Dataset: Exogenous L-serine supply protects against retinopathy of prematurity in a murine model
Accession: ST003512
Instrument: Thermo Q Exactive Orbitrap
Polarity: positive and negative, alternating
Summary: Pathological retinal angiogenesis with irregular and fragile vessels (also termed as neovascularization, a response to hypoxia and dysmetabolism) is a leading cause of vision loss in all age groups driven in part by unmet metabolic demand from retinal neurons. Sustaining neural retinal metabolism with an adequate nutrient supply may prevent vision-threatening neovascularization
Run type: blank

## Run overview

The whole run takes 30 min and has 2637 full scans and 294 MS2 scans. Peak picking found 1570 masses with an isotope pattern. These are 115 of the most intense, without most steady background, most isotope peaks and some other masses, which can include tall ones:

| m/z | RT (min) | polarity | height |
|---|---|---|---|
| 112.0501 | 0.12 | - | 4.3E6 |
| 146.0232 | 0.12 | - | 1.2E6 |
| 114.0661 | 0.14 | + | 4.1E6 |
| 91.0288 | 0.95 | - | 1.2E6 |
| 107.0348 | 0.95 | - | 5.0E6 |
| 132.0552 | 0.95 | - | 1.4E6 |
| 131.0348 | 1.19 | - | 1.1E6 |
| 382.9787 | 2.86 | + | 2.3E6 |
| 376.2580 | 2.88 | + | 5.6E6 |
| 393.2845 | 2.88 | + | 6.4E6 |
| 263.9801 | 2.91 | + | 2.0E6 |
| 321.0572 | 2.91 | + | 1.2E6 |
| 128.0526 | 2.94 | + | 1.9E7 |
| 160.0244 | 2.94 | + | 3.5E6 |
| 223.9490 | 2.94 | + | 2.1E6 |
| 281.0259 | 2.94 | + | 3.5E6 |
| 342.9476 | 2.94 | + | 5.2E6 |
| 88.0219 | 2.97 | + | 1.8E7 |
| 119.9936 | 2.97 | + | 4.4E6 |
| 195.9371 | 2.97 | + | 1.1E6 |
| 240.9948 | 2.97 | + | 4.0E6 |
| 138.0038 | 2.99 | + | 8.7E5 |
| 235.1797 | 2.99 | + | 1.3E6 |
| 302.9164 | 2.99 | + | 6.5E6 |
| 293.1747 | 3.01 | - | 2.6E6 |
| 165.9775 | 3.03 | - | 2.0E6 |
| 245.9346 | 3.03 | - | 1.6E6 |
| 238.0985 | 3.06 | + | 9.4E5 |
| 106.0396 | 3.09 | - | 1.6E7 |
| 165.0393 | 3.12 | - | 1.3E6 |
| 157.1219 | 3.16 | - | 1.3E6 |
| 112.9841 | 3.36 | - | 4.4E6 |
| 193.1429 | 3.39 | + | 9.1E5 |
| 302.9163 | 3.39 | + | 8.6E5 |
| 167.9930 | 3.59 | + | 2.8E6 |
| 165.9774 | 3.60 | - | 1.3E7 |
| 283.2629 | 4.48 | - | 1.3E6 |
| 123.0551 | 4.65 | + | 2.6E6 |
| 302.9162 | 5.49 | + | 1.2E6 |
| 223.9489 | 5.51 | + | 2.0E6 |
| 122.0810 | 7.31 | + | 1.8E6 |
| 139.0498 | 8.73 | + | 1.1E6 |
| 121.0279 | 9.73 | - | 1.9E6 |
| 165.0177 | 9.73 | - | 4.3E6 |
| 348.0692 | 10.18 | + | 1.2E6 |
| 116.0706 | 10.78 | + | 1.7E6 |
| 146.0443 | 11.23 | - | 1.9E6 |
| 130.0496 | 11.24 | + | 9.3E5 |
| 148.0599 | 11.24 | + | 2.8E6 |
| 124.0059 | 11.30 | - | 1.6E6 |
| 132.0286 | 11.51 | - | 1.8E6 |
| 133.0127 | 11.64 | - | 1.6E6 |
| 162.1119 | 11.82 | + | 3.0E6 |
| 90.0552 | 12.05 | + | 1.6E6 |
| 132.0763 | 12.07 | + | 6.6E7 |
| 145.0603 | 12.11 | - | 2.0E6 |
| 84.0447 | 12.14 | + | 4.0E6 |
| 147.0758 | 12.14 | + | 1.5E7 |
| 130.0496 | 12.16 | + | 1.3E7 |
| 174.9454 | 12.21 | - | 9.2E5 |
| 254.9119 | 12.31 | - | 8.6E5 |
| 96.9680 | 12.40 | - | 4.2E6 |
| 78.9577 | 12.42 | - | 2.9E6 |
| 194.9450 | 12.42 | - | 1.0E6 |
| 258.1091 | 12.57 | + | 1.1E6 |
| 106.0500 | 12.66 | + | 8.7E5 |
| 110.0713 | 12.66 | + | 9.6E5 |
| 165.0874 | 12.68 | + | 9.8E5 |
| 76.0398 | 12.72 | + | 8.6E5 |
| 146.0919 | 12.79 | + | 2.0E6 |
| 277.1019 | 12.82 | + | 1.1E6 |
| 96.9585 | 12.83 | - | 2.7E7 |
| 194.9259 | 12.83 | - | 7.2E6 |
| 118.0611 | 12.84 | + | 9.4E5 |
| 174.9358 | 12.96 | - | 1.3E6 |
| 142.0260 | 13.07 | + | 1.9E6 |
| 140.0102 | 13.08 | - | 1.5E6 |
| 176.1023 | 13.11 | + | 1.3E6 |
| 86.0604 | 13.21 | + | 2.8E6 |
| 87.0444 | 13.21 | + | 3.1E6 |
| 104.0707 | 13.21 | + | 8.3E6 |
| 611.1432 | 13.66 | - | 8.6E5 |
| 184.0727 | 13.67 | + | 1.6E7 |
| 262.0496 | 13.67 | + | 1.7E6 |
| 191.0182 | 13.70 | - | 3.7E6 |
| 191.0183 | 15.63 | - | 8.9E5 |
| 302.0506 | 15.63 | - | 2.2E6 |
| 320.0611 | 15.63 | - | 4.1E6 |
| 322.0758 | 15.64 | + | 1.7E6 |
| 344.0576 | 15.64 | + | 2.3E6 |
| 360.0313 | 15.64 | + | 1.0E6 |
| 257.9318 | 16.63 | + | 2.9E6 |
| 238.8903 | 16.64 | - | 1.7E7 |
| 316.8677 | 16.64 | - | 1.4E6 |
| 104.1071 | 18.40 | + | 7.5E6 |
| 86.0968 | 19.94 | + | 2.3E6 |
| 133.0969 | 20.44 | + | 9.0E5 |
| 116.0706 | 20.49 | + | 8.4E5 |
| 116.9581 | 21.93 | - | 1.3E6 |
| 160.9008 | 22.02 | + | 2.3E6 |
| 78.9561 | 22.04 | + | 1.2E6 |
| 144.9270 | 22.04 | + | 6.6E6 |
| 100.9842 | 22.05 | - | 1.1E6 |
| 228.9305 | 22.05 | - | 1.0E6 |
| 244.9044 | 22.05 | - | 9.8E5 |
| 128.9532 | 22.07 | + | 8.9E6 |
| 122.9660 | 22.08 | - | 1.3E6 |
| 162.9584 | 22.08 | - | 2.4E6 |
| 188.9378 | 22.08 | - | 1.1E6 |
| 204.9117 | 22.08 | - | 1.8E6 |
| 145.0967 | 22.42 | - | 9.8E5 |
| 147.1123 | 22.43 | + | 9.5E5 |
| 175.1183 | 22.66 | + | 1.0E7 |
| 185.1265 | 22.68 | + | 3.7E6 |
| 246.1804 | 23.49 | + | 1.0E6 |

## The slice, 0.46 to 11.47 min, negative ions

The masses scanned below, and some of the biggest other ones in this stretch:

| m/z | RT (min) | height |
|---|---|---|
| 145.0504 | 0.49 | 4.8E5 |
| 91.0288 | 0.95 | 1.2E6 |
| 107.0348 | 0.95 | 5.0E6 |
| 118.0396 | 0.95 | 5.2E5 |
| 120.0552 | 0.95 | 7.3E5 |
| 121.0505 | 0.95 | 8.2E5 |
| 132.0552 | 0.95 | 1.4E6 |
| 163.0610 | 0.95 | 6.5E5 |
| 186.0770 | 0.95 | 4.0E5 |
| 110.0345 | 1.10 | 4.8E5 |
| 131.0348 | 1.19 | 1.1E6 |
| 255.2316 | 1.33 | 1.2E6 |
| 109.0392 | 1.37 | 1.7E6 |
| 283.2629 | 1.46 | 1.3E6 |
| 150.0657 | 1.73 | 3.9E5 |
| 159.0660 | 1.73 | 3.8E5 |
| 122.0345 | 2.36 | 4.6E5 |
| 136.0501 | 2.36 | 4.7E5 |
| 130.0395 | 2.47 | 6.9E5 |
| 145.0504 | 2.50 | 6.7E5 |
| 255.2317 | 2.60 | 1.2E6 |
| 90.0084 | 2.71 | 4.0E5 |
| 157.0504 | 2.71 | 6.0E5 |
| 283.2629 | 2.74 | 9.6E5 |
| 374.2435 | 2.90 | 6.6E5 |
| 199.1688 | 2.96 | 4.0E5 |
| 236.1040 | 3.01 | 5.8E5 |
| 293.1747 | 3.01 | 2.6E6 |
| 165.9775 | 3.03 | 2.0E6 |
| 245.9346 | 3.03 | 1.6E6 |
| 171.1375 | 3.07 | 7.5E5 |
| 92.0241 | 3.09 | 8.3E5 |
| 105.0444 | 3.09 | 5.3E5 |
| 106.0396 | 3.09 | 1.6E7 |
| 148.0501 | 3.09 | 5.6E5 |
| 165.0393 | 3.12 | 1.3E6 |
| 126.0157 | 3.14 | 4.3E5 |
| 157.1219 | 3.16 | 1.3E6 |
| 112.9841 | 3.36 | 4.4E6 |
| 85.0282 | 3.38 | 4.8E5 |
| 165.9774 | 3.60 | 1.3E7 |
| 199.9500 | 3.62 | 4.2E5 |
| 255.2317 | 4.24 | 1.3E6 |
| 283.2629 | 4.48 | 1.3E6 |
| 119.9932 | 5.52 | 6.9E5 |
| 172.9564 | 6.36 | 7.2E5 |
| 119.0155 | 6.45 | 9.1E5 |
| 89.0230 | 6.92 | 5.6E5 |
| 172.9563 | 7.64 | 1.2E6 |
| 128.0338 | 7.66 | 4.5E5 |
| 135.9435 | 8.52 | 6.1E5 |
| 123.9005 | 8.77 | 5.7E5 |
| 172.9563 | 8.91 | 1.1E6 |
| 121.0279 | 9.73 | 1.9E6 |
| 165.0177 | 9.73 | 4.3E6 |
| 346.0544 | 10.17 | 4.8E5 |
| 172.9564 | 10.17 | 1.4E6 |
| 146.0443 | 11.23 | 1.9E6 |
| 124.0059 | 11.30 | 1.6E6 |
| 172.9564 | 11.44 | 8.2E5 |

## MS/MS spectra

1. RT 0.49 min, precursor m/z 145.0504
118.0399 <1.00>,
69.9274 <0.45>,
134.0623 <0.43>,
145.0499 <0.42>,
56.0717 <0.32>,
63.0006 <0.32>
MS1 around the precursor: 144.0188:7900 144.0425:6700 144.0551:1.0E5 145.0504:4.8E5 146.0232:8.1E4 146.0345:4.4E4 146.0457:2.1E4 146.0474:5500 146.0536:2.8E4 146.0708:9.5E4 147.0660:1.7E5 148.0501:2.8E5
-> Tentative composition C6H9O4-. Some main peaks are unassigned, so the spectrum may be mixed.

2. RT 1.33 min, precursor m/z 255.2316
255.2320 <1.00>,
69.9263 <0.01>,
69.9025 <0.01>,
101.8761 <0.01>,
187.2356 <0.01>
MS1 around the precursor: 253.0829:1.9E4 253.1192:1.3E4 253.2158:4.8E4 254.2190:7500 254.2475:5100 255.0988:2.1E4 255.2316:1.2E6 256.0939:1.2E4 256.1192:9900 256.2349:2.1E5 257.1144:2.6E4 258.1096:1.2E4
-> Tentative composition C16H31O2-.

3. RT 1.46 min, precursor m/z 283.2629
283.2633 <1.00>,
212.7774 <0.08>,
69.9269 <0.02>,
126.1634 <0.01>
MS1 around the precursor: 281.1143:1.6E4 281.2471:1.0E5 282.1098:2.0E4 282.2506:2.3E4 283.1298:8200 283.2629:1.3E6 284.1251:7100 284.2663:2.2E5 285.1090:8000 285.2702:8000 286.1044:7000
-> Composition C18H35O2-; not identified further.

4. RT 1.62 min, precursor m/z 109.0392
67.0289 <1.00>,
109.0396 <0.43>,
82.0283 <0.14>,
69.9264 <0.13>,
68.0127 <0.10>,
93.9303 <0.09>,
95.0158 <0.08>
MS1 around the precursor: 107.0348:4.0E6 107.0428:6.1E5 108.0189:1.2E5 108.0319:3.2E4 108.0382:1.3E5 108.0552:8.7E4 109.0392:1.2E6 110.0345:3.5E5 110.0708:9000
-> Neutral losses: HCN to 82.0283, C2H2O to 67.0289.

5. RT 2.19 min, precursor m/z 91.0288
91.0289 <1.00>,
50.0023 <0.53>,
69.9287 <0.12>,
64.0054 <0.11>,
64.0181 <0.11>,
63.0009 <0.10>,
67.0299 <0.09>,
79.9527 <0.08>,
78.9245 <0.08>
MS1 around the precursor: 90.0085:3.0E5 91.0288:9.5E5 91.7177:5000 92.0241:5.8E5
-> Neutral losses: HCN to 64.0181.

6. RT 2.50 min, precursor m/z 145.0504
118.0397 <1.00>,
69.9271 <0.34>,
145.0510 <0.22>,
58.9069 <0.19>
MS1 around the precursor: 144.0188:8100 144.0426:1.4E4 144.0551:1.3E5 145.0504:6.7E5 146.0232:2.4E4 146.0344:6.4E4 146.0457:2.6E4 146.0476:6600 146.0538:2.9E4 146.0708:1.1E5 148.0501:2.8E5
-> Tentative composition C6H9O4-. Some main peaks are unassigned, so the spectrum may be mixed.

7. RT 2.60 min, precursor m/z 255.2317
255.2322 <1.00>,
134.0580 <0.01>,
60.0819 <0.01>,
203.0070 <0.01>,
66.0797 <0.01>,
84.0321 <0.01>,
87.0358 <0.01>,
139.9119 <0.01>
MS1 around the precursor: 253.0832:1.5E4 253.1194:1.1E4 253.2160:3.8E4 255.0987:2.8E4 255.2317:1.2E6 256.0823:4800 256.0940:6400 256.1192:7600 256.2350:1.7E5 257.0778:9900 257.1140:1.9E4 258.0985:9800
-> Tentative composition C16H31O2-.

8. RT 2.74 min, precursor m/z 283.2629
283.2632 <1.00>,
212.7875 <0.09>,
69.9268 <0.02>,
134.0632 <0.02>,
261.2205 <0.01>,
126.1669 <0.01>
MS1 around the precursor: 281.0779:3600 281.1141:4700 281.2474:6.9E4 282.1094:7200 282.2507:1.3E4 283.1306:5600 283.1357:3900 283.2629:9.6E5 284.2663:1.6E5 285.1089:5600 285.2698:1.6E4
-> Composition C18H35O2-; not identified further.

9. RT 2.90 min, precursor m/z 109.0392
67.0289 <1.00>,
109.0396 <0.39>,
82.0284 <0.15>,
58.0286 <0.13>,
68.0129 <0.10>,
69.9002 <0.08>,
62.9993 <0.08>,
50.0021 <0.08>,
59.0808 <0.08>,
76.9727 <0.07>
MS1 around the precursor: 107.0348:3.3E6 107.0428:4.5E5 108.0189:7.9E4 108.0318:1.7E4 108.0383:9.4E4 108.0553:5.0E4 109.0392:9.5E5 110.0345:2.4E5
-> Neutral losses: HCN to 82.0284, C2H2O to 67.0289.

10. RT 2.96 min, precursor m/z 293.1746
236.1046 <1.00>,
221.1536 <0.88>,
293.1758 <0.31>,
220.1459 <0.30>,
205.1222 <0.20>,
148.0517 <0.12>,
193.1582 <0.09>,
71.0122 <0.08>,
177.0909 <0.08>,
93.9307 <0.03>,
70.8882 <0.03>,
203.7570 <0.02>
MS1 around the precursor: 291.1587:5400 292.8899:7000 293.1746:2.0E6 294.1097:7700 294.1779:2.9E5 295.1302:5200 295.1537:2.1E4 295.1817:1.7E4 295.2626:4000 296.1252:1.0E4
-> Tentative composition C17H25O4-. The call may need more than this one scan.

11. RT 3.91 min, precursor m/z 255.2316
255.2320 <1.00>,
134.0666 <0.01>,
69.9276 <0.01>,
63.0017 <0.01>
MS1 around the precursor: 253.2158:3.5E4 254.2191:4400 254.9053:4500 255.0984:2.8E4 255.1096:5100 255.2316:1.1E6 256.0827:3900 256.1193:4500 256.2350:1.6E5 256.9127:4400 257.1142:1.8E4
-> Tentative composition C16H31O2-.

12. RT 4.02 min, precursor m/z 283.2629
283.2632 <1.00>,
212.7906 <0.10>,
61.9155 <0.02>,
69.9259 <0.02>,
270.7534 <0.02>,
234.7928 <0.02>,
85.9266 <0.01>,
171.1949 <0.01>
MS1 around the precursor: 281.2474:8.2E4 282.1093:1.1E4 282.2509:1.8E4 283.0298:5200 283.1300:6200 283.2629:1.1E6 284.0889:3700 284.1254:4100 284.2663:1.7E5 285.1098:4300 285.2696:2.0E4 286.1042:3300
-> Tentative composition C18H35O2-.

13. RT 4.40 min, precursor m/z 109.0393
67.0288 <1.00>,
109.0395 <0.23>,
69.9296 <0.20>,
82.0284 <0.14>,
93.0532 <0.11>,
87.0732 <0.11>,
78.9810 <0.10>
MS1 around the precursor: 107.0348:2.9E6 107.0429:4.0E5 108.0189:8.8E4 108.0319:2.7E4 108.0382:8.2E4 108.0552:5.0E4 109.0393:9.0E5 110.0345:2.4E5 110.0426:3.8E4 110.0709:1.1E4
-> Neutral losses: HCN to 82.0284, C2H2O to 67.0288.

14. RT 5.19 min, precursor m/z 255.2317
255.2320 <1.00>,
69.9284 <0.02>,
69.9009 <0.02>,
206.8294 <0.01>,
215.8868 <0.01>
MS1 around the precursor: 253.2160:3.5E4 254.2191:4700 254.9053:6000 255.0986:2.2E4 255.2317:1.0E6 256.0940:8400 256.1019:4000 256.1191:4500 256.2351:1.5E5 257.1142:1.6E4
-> Tentative composition C16H31O2-.

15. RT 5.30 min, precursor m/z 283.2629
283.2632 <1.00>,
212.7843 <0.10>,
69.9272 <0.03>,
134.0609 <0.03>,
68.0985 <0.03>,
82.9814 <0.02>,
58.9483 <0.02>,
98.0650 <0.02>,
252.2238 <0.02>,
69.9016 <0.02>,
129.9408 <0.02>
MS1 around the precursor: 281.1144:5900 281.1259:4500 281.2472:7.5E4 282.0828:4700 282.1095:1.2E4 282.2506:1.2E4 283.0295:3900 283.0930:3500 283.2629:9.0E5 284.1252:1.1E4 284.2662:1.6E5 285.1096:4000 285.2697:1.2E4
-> Tentative composition C18H35O2-.

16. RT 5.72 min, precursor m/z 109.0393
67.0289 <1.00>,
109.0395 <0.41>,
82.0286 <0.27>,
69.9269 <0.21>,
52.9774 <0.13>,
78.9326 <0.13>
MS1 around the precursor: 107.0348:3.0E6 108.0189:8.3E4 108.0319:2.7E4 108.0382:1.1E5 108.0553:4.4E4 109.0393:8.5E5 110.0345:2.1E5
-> Neutral losses: HCN to 82.0286, C2H2O to 67.0289, C4H8 to 52.9774.

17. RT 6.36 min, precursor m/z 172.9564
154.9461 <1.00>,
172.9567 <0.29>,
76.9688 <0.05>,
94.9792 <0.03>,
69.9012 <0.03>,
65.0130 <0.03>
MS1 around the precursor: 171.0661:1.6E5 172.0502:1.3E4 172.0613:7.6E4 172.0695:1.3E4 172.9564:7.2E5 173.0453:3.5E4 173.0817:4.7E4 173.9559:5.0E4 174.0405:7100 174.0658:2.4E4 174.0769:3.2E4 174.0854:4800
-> Likely inorganic or metal-containing ion. This scan alone may not settle the call.

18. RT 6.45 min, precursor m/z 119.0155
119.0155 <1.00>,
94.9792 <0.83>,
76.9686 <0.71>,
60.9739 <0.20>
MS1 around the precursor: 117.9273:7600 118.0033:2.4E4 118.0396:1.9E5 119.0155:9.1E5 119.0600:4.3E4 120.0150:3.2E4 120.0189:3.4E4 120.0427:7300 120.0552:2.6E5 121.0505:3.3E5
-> Likely inorganic or metal-containing ion.

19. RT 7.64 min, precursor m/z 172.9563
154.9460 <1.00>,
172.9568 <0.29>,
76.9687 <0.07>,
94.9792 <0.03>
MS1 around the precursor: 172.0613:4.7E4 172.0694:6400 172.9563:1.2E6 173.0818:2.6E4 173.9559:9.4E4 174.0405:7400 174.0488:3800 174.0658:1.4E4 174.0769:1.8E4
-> Likely inorganic or metal-containing ion.

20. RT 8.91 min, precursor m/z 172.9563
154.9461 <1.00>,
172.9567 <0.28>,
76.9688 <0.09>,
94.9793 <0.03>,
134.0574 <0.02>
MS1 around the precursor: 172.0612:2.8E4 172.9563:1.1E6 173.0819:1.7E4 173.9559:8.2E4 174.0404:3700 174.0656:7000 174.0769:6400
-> Likely inorganic or metal-containing ion.

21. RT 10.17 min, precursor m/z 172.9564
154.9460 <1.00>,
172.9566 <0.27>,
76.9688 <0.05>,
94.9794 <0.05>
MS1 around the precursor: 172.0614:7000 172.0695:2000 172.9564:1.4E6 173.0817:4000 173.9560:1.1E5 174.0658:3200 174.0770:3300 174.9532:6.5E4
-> Formula candidates: C7H3Cl2O-, score 0.51. If right, neutral C7H4Cl2O, [M-H]-. Neutral losses: H2O to 154.9460.

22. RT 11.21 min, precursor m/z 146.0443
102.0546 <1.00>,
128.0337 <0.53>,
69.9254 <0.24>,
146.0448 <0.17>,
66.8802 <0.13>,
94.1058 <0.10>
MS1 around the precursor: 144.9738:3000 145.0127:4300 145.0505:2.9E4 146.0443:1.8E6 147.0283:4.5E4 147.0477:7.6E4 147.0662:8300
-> Neutral losses: H2O to 128.0337, CO2 to 102.0546.

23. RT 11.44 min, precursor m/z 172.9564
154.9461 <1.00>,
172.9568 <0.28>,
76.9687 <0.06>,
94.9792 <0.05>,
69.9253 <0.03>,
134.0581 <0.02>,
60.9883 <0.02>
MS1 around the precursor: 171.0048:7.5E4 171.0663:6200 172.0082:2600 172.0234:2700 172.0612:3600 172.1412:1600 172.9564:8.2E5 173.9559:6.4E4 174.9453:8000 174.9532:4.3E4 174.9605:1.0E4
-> Likely inorganic or metal-containing ion.

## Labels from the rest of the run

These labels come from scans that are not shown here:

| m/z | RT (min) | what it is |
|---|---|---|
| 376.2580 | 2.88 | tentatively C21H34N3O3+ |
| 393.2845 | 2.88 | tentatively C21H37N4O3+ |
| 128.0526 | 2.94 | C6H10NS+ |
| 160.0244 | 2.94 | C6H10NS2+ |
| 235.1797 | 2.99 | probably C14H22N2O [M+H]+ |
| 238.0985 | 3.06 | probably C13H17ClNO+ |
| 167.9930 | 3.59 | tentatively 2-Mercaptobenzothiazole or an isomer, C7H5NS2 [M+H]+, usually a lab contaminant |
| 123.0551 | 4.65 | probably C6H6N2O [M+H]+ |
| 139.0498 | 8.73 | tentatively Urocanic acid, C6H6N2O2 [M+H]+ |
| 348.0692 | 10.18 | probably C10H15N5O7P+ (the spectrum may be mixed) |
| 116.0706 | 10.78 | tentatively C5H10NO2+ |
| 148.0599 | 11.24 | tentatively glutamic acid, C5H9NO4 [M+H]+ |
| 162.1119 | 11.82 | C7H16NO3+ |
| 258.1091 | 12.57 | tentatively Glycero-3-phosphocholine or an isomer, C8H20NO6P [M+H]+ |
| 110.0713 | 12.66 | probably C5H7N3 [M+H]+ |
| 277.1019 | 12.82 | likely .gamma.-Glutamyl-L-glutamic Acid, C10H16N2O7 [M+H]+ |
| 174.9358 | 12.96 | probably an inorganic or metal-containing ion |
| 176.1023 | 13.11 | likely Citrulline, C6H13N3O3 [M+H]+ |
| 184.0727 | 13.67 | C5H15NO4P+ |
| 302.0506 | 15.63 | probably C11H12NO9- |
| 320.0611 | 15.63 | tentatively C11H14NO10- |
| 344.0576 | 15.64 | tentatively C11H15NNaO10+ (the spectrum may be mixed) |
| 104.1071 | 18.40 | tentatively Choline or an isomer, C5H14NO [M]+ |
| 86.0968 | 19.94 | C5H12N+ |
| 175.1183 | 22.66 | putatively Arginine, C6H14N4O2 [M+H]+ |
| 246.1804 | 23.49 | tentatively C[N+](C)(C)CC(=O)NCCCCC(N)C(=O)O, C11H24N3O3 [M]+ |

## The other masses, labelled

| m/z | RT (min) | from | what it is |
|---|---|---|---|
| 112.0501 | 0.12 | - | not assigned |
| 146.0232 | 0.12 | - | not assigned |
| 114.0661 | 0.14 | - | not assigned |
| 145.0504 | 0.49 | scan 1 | tentatively C6H9O4- (the spectrum may be mixed) |
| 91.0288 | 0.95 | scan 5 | not assigned |
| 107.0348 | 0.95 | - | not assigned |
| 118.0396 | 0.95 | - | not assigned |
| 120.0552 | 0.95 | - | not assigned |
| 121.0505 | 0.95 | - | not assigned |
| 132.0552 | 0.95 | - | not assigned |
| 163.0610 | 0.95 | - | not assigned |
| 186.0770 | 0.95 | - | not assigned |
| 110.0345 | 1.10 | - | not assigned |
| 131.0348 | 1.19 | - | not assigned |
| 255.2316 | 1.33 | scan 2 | tentatively C16H31O2- |
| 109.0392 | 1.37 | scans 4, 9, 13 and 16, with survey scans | probably an isotope peak of 106.0396 |
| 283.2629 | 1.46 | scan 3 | probably C18H35O2- |
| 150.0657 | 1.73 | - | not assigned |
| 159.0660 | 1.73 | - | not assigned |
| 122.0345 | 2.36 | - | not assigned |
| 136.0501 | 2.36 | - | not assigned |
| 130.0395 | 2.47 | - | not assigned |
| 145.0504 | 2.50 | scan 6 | tentatively C6H9O4- (the spectrum may be mixed) |
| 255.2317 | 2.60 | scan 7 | tentatively C16H31O2- |
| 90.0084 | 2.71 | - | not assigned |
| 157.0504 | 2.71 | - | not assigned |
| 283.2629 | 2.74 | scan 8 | probably C18H35O2- |
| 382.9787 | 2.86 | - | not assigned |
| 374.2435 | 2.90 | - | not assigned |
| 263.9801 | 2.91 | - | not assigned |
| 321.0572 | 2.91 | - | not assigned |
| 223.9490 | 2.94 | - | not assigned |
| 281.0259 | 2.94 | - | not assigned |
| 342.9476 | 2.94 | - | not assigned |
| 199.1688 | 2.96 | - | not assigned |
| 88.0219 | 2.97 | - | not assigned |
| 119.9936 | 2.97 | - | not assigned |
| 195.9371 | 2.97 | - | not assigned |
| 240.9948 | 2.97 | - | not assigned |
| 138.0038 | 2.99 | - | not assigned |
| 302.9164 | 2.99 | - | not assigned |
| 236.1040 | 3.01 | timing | probably an in-source fragment of the molecule that gives 293.1747 (tentatively C17H25O4-) |
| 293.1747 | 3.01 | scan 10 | tentatively C17H25O4- |
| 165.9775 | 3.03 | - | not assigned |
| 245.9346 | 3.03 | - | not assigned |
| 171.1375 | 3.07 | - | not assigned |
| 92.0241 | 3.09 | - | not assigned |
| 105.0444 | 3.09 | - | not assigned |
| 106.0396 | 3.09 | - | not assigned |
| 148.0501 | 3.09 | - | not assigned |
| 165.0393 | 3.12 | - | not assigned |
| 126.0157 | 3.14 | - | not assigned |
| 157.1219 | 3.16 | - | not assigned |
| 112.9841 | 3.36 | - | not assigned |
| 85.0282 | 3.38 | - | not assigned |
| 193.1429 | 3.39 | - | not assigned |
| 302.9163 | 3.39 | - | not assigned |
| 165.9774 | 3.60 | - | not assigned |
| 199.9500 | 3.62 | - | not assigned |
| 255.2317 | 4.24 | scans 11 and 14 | tentatively C16H31O2- |
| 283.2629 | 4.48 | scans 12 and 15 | tentatively C18H35O2- |
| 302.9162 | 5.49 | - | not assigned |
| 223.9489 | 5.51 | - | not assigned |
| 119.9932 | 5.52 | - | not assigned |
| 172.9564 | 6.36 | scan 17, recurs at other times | probably an inorganic or metal-containing ion (perhaps background, or a peak's tail) |
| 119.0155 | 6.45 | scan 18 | probably an inorganic or metal-containing ion |
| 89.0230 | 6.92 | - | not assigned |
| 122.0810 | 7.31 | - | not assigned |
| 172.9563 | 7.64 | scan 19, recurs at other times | probably an inorganic or metal-containing ion (perhaps background, or a peak's tail) |
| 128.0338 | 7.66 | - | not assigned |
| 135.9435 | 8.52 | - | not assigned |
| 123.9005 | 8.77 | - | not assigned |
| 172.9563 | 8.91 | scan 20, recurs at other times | probably an inorganic or metal-containing ion (perhaps background, or a peak's tail) |
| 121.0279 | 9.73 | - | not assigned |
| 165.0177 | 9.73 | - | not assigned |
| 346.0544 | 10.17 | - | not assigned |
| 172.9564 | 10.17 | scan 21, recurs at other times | not assigned (perhaps background, or a peak's tail) |
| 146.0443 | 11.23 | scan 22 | not assigned |
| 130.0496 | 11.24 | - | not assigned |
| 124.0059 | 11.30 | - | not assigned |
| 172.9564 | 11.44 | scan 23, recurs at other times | probably an inorganic or metal-containing ion (perhaps background, or a peak's tail) |
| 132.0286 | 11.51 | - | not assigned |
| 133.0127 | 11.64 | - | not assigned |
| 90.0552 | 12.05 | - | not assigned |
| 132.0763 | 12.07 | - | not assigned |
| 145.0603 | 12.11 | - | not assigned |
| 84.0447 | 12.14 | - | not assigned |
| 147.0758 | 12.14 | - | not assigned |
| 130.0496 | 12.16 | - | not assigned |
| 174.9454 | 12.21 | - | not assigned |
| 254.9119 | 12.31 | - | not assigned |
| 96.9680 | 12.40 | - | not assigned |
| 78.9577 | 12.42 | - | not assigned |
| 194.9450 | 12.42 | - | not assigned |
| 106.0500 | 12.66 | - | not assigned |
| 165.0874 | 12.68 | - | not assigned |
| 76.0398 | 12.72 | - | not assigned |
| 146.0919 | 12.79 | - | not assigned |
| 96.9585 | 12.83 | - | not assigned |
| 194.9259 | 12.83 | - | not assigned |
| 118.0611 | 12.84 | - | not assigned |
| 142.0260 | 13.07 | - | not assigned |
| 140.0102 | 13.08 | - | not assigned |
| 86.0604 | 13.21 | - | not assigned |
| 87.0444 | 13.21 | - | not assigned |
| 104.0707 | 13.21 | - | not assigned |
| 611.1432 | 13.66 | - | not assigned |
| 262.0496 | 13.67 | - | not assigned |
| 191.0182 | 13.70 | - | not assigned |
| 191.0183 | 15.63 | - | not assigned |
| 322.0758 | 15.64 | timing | probably [M+H]+ of the molecule that gives 344.0576 (tentatively C11H15NO10) |
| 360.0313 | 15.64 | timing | probably [M+K]+ of the molecule that gives 344.0576 (tentatively C11H15NO10) |
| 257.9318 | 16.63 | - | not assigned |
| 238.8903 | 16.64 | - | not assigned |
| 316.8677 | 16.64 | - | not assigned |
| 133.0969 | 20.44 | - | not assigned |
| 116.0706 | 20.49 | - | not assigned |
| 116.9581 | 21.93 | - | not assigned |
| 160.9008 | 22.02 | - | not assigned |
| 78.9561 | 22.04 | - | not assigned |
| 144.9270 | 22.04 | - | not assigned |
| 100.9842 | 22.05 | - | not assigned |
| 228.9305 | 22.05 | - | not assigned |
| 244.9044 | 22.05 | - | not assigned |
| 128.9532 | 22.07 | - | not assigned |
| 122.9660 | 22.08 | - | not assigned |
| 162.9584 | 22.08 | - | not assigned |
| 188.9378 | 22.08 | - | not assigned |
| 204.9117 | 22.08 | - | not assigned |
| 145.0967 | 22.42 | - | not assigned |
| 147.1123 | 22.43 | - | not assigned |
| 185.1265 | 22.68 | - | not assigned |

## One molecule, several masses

- At 15.64 min, 3 masses probably come from one molecule, C11H15NO10: 344.0576 [M+Na]+, 322.0758 [M+H]+ and 360.0313 [M+K]+.